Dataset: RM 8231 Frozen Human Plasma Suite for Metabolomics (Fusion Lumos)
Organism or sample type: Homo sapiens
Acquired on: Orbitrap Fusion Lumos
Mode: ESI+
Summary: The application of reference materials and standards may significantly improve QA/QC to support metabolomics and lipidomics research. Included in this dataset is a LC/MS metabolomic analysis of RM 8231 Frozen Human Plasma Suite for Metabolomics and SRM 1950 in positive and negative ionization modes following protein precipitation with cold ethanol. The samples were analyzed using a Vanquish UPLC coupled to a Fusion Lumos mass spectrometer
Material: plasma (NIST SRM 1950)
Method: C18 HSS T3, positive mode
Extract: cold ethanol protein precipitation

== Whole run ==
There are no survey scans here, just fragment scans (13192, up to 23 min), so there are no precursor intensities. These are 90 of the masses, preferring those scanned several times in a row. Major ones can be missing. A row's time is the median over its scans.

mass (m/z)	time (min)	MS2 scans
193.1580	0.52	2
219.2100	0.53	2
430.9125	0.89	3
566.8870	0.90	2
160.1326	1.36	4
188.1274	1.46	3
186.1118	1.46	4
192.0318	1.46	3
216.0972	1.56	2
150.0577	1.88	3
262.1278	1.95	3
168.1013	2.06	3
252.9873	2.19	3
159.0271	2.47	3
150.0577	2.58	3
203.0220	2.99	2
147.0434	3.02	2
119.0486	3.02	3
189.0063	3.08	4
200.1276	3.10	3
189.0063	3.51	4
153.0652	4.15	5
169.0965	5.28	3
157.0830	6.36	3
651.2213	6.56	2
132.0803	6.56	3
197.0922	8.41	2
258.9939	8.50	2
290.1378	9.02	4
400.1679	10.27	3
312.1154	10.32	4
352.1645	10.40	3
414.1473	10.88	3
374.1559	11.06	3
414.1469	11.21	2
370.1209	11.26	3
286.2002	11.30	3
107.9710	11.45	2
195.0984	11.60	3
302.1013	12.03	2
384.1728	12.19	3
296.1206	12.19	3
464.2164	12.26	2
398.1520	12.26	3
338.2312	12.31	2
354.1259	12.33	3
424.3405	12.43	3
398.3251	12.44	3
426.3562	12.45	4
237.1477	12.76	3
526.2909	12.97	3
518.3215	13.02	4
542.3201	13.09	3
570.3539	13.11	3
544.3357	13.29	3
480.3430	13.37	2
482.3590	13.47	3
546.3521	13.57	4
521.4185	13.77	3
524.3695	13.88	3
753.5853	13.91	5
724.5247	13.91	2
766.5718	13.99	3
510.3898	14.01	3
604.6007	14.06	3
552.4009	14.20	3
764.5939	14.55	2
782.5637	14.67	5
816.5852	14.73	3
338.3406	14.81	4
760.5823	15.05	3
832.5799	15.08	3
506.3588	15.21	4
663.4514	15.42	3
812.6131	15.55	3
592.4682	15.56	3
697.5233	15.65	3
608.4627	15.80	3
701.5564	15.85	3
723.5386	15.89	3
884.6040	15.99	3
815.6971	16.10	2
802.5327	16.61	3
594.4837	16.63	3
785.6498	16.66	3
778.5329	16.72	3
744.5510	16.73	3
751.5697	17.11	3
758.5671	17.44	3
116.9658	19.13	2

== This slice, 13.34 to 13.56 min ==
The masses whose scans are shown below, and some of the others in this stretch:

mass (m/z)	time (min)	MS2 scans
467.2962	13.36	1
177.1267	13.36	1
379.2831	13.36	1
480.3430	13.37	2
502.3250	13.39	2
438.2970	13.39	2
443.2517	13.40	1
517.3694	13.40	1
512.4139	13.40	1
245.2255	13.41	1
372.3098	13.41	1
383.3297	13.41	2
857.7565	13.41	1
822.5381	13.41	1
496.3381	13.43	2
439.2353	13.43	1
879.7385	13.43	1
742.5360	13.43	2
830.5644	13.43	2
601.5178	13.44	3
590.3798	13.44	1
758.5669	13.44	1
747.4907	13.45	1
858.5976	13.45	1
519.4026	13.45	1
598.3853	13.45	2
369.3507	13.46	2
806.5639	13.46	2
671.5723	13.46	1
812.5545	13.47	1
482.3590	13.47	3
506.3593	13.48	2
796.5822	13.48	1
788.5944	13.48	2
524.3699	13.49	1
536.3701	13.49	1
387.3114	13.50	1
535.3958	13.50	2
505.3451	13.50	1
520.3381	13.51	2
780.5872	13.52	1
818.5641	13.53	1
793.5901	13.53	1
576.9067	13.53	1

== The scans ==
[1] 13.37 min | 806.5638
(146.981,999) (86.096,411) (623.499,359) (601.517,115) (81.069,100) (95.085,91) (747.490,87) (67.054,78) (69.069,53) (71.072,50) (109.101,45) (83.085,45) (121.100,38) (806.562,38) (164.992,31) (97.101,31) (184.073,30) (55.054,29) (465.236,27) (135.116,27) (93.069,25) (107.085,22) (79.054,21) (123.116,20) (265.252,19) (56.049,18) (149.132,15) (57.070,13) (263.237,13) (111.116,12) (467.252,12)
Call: Likely formula C44H82NO8P ([M+Na]+, ion C44H82NNaO8P+). Confidence 0.83.
Annotated peaks:
  m/z 67.054 C5H7+
  m/z 69.069 C5H9+
  m/z 81.069 C6H9+
  m/z 83.085 C6H11+
  m/z 86.096 C5H12N+
  m/z 95.085 C7H11+
  m/z 109.101 C8H13+
  m/z 146.981 C2H5NaO4P+
  m/z 747.490 C41H73NaO8P+ loss of C3H9N
  m/z 806.562 C44H82NNaO8P+ (precursor)

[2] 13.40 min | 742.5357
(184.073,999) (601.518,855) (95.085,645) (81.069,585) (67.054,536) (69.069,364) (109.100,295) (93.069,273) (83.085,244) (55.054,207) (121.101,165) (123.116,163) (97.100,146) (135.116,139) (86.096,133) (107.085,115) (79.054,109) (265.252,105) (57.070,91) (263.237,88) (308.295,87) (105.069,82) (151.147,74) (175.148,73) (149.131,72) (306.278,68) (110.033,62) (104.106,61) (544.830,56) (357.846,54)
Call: Composition C41H77NO8P+; not identified further. Confidence 1.00. Class: Glycerophospholipids.
Annotated peaks:
  m/z 55.054 C4H7+
  m/z 57.070 C4H9+
  m/z 67.054 C5H7+
  m/z 69.069 C5H9+
  m/z 79.054 C6H7+
  m/z 81.069 C6H9+
  m/z 83.085 C6H11+
  m/z 86.096 C5H12N+
  m/z 93.069 C7H9+
  m/z 95.085 C7H11+
  m/z 97.100 C7H13+
  m/z 104.106 C5H14NO+
  m/z 105.069 C8H9+
  m/z 107.085 C8H11+
  m/z 109.100 C8H13+
  m/z 121.101 C9H13+
  m/z 123.116 C9H15+
  m/z 135.116 C10H15+
  m/z 149.131 C11H17+
  m/z 151.147 C11H19+
  m/z 175.148 C13H19+
  m/z 184.073 C5H15NO4P+
  m/z 306.278 C20H36NO+

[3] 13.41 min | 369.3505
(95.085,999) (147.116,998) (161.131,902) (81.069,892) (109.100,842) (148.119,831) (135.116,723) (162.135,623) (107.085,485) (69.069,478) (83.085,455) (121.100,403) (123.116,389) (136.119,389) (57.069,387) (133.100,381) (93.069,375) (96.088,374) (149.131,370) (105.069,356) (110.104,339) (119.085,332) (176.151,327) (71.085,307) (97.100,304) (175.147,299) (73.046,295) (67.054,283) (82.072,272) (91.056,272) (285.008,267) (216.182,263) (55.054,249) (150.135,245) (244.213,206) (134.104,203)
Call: Composition C27H45+; not identified further. Confidence 1.00. Class: Steroids and steroid derivatives.
Annotated peaks:
  m/z 55.054 C4H7+
  m/z 57.069 C4H9+
  m/z 67.054 C5H7+
  m/z 69.069 C5H9+
  m/z 71.085 C5H11+
  m/z 81.069 C6H9+
  m/z 83.085 C6H11+
  m/z 93.069 C7H9+
  m/z 95.085 C7H11+
  m/z 97.100 C7H13+
  m/z 105.069 C8H9+
  m/z 107.085 C8H11+
  m/z 109.100 C8H13+
  m/z 119.085 C9H11+
  m/z 121.100 C9H13+
  m/z 123.116 C9H15+
  m/z 133.100 C10H13+
  m/z 135.116 C10H15+
  m/z 147.116 C11H15+
  m/z 149.131 C11H17+
  m/z 161.131 C12H17+
  m/z 175.147 C13H19+

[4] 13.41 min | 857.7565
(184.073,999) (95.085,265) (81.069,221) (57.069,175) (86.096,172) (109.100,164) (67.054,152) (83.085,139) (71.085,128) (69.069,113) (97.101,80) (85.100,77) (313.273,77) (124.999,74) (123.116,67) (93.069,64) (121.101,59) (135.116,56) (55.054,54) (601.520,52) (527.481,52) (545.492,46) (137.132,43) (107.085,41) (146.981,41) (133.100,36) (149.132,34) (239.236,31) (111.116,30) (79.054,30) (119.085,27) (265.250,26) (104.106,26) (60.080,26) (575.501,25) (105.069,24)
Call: Small ions: 135.116 C10H15+, 123.116 C9H15+, 121.101 C9H13+, 109.100 C8H13+, 97.101 C7H13+, 95.085 C7H11+, 93.069 C7H9+, 86.096 C5H12N+, 85.100 C6H13+, 83.085 C6H11+, 81.069 C6H9+, 71.085 C5H11+, 69.069 C5H9+, 67.054 C5H7+, 57.069 C4H9+, 55.054 C4H7+.

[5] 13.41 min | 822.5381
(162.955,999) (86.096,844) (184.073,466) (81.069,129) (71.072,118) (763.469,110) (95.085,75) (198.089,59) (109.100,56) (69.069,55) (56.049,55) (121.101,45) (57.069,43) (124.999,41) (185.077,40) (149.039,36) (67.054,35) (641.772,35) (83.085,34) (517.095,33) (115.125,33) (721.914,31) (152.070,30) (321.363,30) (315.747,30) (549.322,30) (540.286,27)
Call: Comes out with scan 1, and the two masses fit one molecule, C44H82NO8P, as [M+Na]+ there and [M+K]+ here. From this scan alone: Small ions: 109.100 C8H13+, 95.085 C7H11+, 86.096 C5H12N+, 81.069 C6H9+, 69.069 C5H9+, 56.049 C3H6N+.

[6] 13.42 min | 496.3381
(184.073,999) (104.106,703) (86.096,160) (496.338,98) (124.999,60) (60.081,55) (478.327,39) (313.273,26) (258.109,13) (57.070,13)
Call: Fragments are those of a lysophosphatidylcholine. Mass fits LPC 16:0, C24H50NO7P, as [M+H]+.
Annotated peaks:
  m/z 60.081 C3H10N+
  m/z 86.096 C5H12N+
  m/z 104.106 C5H14NO+
  m/z 124.999 C2H6O4P+
  m/z 184.073 C5H15NO4P+
  m/z 496.338 C24H51NO7P+ (precursor)

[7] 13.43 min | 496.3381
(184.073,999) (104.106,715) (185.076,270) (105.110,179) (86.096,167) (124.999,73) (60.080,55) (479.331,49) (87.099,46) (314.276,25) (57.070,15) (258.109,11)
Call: Fragments are those of a lysophosphatidylcholine. Mass fits LPC 16:0, C24H50NO7P, as [M+H]+.
Annotated peaks:
  m/z 60.080 C3H10N+
  m/z 86.096 C5H12N+
  m/z 104.106 C5H14NO+
  m/z 124.999 C2H6O4P+
  m/z 184.073 C5H15NO4P+

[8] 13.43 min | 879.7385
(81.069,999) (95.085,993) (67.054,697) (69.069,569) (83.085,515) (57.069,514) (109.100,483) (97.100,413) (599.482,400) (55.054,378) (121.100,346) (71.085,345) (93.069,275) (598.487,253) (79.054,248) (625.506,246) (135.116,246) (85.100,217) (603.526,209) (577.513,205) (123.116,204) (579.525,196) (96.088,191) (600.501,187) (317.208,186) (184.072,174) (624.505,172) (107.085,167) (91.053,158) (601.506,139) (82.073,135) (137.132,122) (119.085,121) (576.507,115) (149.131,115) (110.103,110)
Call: Likely formula C55H100O6 ([M+Na]+, ion C55H100NaO6+). Confidence 0.84.
Annotated peaks:
  m/z 55.054 C4H7+
  m/z 57.069 C4H9+
  m/z 67.054 C5H7+
  m/z 69.069 C5H9+
  m/z 71.085 C5H11+
  m/z 79.054 C6H7+
  m/z 81.069 C6H9+
  m/z 83.085 C6H11+
  m/z 85.100 C6H13+
  m/z 91.053 C7H7+
  m/z 93.069 C7H9+
  m/z 95.085 C7H11+
  m/z 97.100 C7H13+
  m/z 107.085 C8H11+
  m/z 109.100 C8H13+
  m/z 119.085 C9H11+
  m/z 121.100 C9H13+
  m/z 123.116 C9H15+
  m/z 135.116 C10H15+
  m/z 137.132 C10H17+
  m/z 149.131 C11H17+
  m/z 317.208 C18H30NaO3+
  m/z 576.507 C37H68O4+•
  m/z 577.513 C35H70NaO4+
  m/z 598.487 C37H67NaO4+•
  m/z 624.505 C39H69NaO4+•

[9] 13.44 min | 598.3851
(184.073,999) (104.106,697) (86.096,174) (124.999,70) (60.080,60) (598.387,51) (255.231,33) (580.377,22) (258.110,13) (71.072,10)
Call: LPC 24:5, C32H56NO7P, [M+H]+; lysophosphatidylcholine by its class-specific fragments.
Annotated peaks:
  m/z 60.080 C3H10N+
  m/z 86.096 C5H12N+
  m/z 104.106 C5H14NO+
  m/z 124.999 C2H6O4P+
  m/z 184.073 C5H15NO4P+
  m/z 598.387 C32H57NO7P+ (precursor)

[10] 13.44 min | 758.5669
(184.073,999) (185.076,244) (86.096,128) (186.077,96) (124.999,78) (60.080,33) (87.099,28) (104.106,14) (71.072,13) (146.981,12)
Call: Lipid: PC 34:2 (C42H80NO8P, [M+H]+).
Annotated peaks:
  m/z 86.096 C5H12N+
  m/z 124.999 C2H6O4P+
  m/z 184.073 C5H15NO4P+

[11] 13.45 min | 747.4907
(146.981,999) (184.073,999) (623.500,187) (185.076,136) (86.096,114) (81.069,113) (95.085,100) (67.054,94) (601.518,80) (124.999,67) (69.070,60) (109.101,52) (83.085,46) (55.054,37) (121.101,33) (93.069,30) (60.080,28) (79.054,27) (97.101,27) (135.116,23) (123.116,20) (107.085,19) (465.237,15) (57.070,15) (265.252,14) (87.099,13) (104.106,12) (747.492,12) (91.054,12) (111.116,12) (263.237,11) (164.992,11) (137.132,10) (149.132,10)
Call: Small ions: 109.101 C8H13+, 95.085 C7H11+, 86.096 C5H12N+, 81.069 C6H9+, 69.070 C5H9+, 67.054 C5H7+.

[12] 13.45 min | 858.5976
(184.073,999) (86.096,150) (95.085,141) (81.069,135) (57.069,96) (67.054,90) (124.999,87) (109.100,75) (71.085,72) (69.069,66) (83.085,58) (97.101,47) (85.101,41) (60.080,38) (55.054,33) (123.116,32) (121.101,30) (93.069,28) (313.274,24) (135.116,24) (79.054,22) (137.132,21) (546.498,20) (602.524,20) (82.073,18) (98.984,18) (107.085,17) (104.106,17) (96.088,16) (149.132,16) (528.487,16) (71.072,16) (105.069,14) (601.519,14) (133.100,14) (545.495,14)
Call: Level 3: PC 42:8 | C50H84NO8P | [M+H]+.
Annotated peaks:
  m/z 57.069 C4H9+
  m/z 67.054 C5H7+
  m/z 69.069 C5H9+
  m/z 71.085 C5H11+
  m/z 81.069 C6H9+
  m/z 83.085 C6H11+
  m/z 85.101 C6H13+
  m/z 86.096 C5H12N+
  m/z 95.085 C7H11+
  m/z 97.101 C7H13+
  m/z 109.100 C8H13+
  m/z 124.999 C2H6O4P+
  m/z 184.073 C5H15NO4P+

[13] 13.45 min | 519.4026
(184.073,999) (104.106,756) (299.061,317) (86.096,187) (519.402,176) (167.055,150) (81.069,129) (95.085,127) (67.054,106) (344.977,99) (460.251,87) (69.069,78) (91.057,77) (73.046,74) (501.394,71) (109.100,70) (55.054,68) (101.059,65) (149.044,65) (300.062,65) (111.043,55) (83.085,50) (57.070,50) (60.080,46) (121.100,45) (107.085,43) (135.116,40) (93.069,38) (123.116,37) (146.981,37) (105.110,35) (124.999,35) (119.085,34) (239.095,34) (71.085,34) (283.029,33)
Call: Small ions: 167.055 C6H7N4O2+, 111.043 C6H7O2+, 109.100 C8H13+, 104.106 C5H14NO+, 101.059 C5H9O2+, 95.085 C7H11+, 86.096 C5H12N+, 83.085 C6H11+, 81.069 C6H9+, 69.069 C5H9+, 67.054 C5H7+, 55.054 C4H7+.

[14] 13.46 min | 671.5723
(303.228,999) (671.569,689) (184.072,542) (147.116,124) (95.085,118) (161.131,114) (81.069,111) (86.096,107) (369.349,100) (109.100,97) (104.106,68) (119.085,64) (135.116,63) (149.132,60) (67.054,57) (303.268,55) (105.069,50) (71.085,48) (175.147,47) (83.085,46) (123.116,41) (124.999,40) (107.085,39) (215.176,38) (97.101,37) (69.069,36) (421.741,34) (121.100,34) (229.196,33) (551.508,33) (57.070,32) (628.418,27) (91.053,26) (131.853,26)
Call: Small ions: 161.131 C12H17+, 149.132 C11H17+, 147.116 C11H15+, 135.116 C10H15+, 119.085 C9H11+, 109.100 C8H13+, 105.069 C8H9+, 104.106 C5H14NO+, 95.085 C7H11+, 86.096 C5H12N+, 81.069 C6H9+, 67.054 C5H7+.

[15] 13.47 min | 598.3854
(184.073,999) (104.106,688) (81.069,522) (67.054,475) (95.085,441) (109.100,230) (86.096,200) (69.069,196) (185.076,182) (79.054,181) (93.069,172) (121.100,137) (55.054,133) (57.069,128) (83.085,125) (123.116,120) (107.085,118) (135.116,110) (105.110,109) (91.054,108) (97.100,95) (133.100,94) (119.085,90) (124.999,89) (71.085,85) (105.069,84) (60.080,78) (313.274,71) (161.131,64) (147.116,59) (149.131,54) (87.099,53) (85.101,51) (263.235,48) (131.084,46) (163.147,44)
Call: Lipid: LPC 24:5 (C32H56NO7P, [M+H]+).
Annotated peaks:
  m/z 55.054 C4H7+
  m/z 57.069 C4H9+
  m/z 60.080 C3H10N+
  m/z 67.054 C5H7+
  m/z 69.069 C5H9+
  m/z 71.085 C5H11+
  m/z 79.054 C6H7+
  m/z 81.069 C6H9+
  m/z 83.085 C6H11+
  m/z 85.101 C6H13+
  m/z 86.096 C5H12N+
  m/z 91.054 C7H7+
  m/z 93.069 C7H9+
  m/z 95.085 C7H11+
  m/z 97.100 C7H13+
  m/z 104.106 C5H14NO+
  m/z 105.069 C8H9+
  m/z 107.085 C8H11+
  m/z 109.100 C8H13+
  m/z 119.085 C9H11+
  m/z 121.100 C9H13+
  m/z 123.116 C9H15+
  m/z 124.999 C2H6O4P+
  m/z 131.084 C10H11+
  m/z 133.100 C10H13+
  m/z 135.116 C10H15+
  m/z 147.116 C11H15+
  m/z 149.131 C11H17+
  m/z 161.131 C12H17+
  m/z 163.147 C12H19+
  m/z 184.073 C5H15NO4P+
  m/z 263.235 C18H31O+

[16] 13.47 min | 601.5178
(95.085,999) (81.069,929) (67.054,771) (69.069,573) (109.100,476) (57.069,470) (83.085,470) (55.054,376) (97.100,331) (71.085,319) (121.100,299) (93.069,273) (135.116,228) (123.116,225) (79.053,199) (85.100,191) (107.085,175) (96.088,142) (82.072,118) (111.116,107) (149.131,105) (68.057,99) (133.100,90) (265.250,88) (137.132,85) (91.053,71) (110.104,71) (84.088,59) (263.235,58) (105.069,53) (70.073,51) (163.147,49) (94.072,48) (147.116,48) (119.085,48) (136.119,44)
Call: Composition C39H69O4+; not identified further. Confidence 0.99. Class: Glycerolipids.
Annotated peaks:
  m/z 55.054 C4H7+
  m/z 57.069 C4H9+
  m/z 67.054 C5H7+
  m/z 69.069 C5H9+
  m/z 71.085 C5H11+
  m/z 79.053 C6H7+
  m/z 81.069 C6H9+
  m/z 83.085 C6H11+
  m/z 85.100 C6H13+
  m/z 91.053 C7H7+
  m/z 93.069 C7H9+
  m/z 95.085 C7H11+
  m/z 97.100 C7H13+
  m/z 105.069 C8H9+
  m/z 107.085 C8H11+
  m/z 109.100 C8H13+
  m/z 111.116 C8H15+
  m/z 119.085 C9H11+
  m/z 121.100 C9H13+
  m/z 123.116 C9H15+
  m/z 133.100 C10H13+
  m/z 135.116 C10H15+
  m/z 137.132 C10H17+
  m/z 147.116 C11H15+
  m/z 149.131 C11H17+
  m/z 163.147 C12H19+
  m/z 263.235 C18H31O+
  m/z 265.250 C18H33O+

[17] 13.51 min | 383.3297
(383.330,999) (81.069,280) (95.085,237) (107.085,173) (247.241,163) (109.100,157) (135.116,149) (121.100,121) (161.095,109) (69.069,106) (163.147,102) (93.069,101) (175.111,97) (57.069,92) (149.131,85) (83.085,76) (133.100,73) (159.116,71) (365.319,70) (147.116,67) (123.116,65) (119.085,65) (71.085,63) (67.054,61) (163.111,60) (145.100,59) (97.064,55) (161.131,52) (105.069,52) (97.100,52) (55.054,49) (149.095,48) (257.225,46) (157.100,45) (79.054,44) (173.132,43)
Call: Tentatively 3,5-cholestadien-7-one, CC(C)CCCC(C)C1CCC2C3C(=O)C=C4C=CCCC4(C)C3CCC12C or a related isomer (C27H42O, [M+H]+). Confidence 0.51.
Ranked candidates for C27H42O [M+H]+:
  3,5-cholestadien-7-one, CC(C)CCCC(C)C1CCC2C3C(=O)C=C4C=CCCC4(C)C3CCC12C, p=41%
  CC(C)CCCC(C)C1CCC2C3=CC=C4CC(=O)CCC4(C)C3CCC21C, p=20%
  CC(C)CCCC(C)C1CCC2C3=CC(=O)C4CC=CCC4(C)C3CCC21C, p=6%
  none of these, p=33%
Annotated peaks:
  m/z 55.054 C4H7+
  m/z 57.069 C4H9+
  m/z 67.054 C5H7+
  m/z 69.069 C5H9+
  m/z 71.085 C5H11+
  m/z 79.054 C6H7+
  m/z 81.069 C6H9+
  m/z 83.085 C6H11+
  m/z 93.069 C7H9+
  m/z 95.085 C7H11+
  m/z 97.064 C6H9O+
  m/z 97.100 C7H13+
  m/z 105.069 C8H9+
  m/z 107.085 C8H11+
  m/z 109.100 C8H13+
  m/z 119.085 C9H11+
  m/z 121.100 C9H13+
  m/z 123.116 C9H15+
  m/z 133.100 C10H13+
  m/z 135.116 C10H15+
  m/z 145.100 C11H13+
  m/z 147.116 C11H15+
  m/z 149.095 C10H13O+
  m/z 149.131 C11H17+
  m/z 157.100 C12H13+
  m/z 159.116 C12H15+
  m/z 161.095 C11H13O+
  m/z 161.131 C12H17+
  m/z 163.111 C11H15O+
  m/z 163.147 C12H19+
  m/z 173.132 C13H17+
  m/z 175.111 C12H15O+
  m/z 247.241 C18H31+
  m/z 257.225 C19H29+
  m/z 383.330 C27H43O+ (precursor)

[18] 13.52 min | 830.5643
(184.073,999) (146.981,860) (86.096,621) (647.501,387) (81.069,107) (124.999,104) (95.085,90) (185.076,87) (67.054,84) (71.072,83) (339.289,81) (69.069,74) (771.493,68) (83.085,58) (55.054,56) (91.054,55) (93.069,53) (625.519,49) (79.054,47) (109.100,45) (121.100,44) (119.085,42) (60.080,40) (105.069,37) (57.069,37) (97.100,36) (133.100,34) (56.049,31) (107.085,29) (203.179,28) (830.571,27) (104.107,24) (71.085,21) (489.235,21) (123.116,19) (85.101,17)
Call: Composition C46H82NNaO8P+; not identified further. Confidence 0.92. Class: Glycerophospholipids.
Annotated peaks:
  m/z 55.054 C4H7+
  m/z 60.080 C3H10N+
  m/z 67.054 C5H7+
  m/z 69.069 C5H9+
  m/z 79.054 C6H7+
  m/z 81.069 C6H9+
  m/z 83.085 C6H11+
  m/z 86.096 C5H12N+
  m/z 91.054 C7H7+
  m/z 93.069 C7H9+
  m/z 95.085 C7H11+
  m/z 109.100 C8H13+
  m/z 119.085 C9H11+
  m/z 121.100 C9H13+
  m/z 146.981 C2H5NaO4P+
  m/z 647.501 C43H67O4+
  m/z 830.571 C46H82NNaO8P+ (precursor)

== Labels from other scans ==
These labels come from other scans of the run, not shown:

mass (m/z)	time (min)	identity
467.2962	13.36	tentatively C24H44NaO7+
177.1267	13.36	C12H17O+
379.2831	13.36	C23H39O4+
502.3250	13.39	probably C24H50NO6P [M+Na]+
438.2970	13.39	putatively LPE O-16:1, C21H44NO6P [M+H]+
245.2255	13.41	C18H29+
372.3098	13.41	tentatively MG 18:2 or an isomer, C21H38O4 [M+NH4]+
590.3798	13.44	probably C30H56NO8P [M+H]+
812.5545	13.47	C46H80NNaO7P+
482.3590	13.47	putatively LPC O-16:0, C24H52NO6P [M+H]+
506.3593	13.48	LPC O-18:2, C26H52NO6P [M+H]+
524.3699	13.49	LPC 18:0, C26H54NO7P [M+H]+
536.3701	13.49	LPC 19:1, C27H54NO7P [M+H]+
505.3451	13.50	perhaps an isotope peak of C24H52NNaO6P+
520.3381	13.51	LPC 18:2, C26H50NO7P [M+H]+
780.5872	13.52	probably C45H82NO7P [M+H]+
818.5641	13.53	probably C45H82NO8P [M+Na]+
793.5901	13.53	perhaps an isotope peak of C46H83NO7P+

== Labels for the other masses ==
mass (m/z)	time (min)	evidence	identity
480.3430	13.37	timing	probably [M+H]+ of the molecule that gives 502.3250 (C24H50NO6P)
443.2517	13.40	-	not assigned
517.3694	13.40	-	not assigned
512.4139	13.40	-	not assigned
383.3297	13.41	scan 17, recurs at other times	tentatively 3,5-cholestadien-7-one or an isomer, C27H42O [M+H]+ (perhaps background, or a peak's tail)
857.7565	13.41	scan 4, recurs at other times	not assigned (perhaps background, or a peak's tail)
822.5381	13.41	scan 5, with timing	probably [M+K]+ of the molecule that gives 806.5639 (C44H82NO8P)
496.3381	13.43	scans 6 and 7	LPC 16:0, C24H50NO7P [M+H]+
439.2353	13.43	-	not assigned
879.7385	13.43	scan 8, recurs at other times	probably C55H100O6 [M+Na]+ (perhaps background, or a peak's tail)
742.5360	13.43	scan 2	C41H77NO8P+
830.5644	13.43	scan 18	C46H82NNaO8P+
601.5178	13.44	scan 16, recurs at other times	C39H69O4+ (perhaps background, or a peak's tail)
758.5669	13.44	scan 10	PC 34:2, C42H80NO8P [M+H]+
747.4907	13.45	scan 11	not assigned
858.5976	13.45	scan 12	PC 42:8, C50H84NO8P [M+H]+
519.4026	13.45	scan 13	not assigned
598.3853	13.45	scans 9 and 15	LPC 24:5, C32H56NO7P [M+H]+
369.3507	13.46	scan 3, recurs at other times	C27H45+ (perhaps background, or a peak's tail)
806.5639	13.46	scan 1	probably C44H82NO8P [M+Na]+
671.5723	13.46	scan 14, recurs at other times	not assigned (perhaps background, or a peak's tail)
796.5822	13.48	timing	probably [M+H]+ of the molecule that gives 818.5641 (C45H82NO8P)
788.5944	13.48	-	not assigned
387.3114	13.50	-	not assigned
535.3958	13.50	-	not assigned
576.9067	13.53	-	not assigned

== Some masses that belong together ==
- At 13.39 min, 2 masses probably come from one molecule, C24H50NO6P: 502.3250 [M+Na]+ and 480.3430 [M+H]+.
- At 13.46 min, 2 masses probably come from one molecule, C44H82NO8P: 806.5639 [M+Na]+ and 822.5381 [M+K]+.
- At 13.53 min, 2 masses probably come from one molecule, C45H82NO8P: 818.5641 [M+Na]+ and 796.5822 [M+H]+.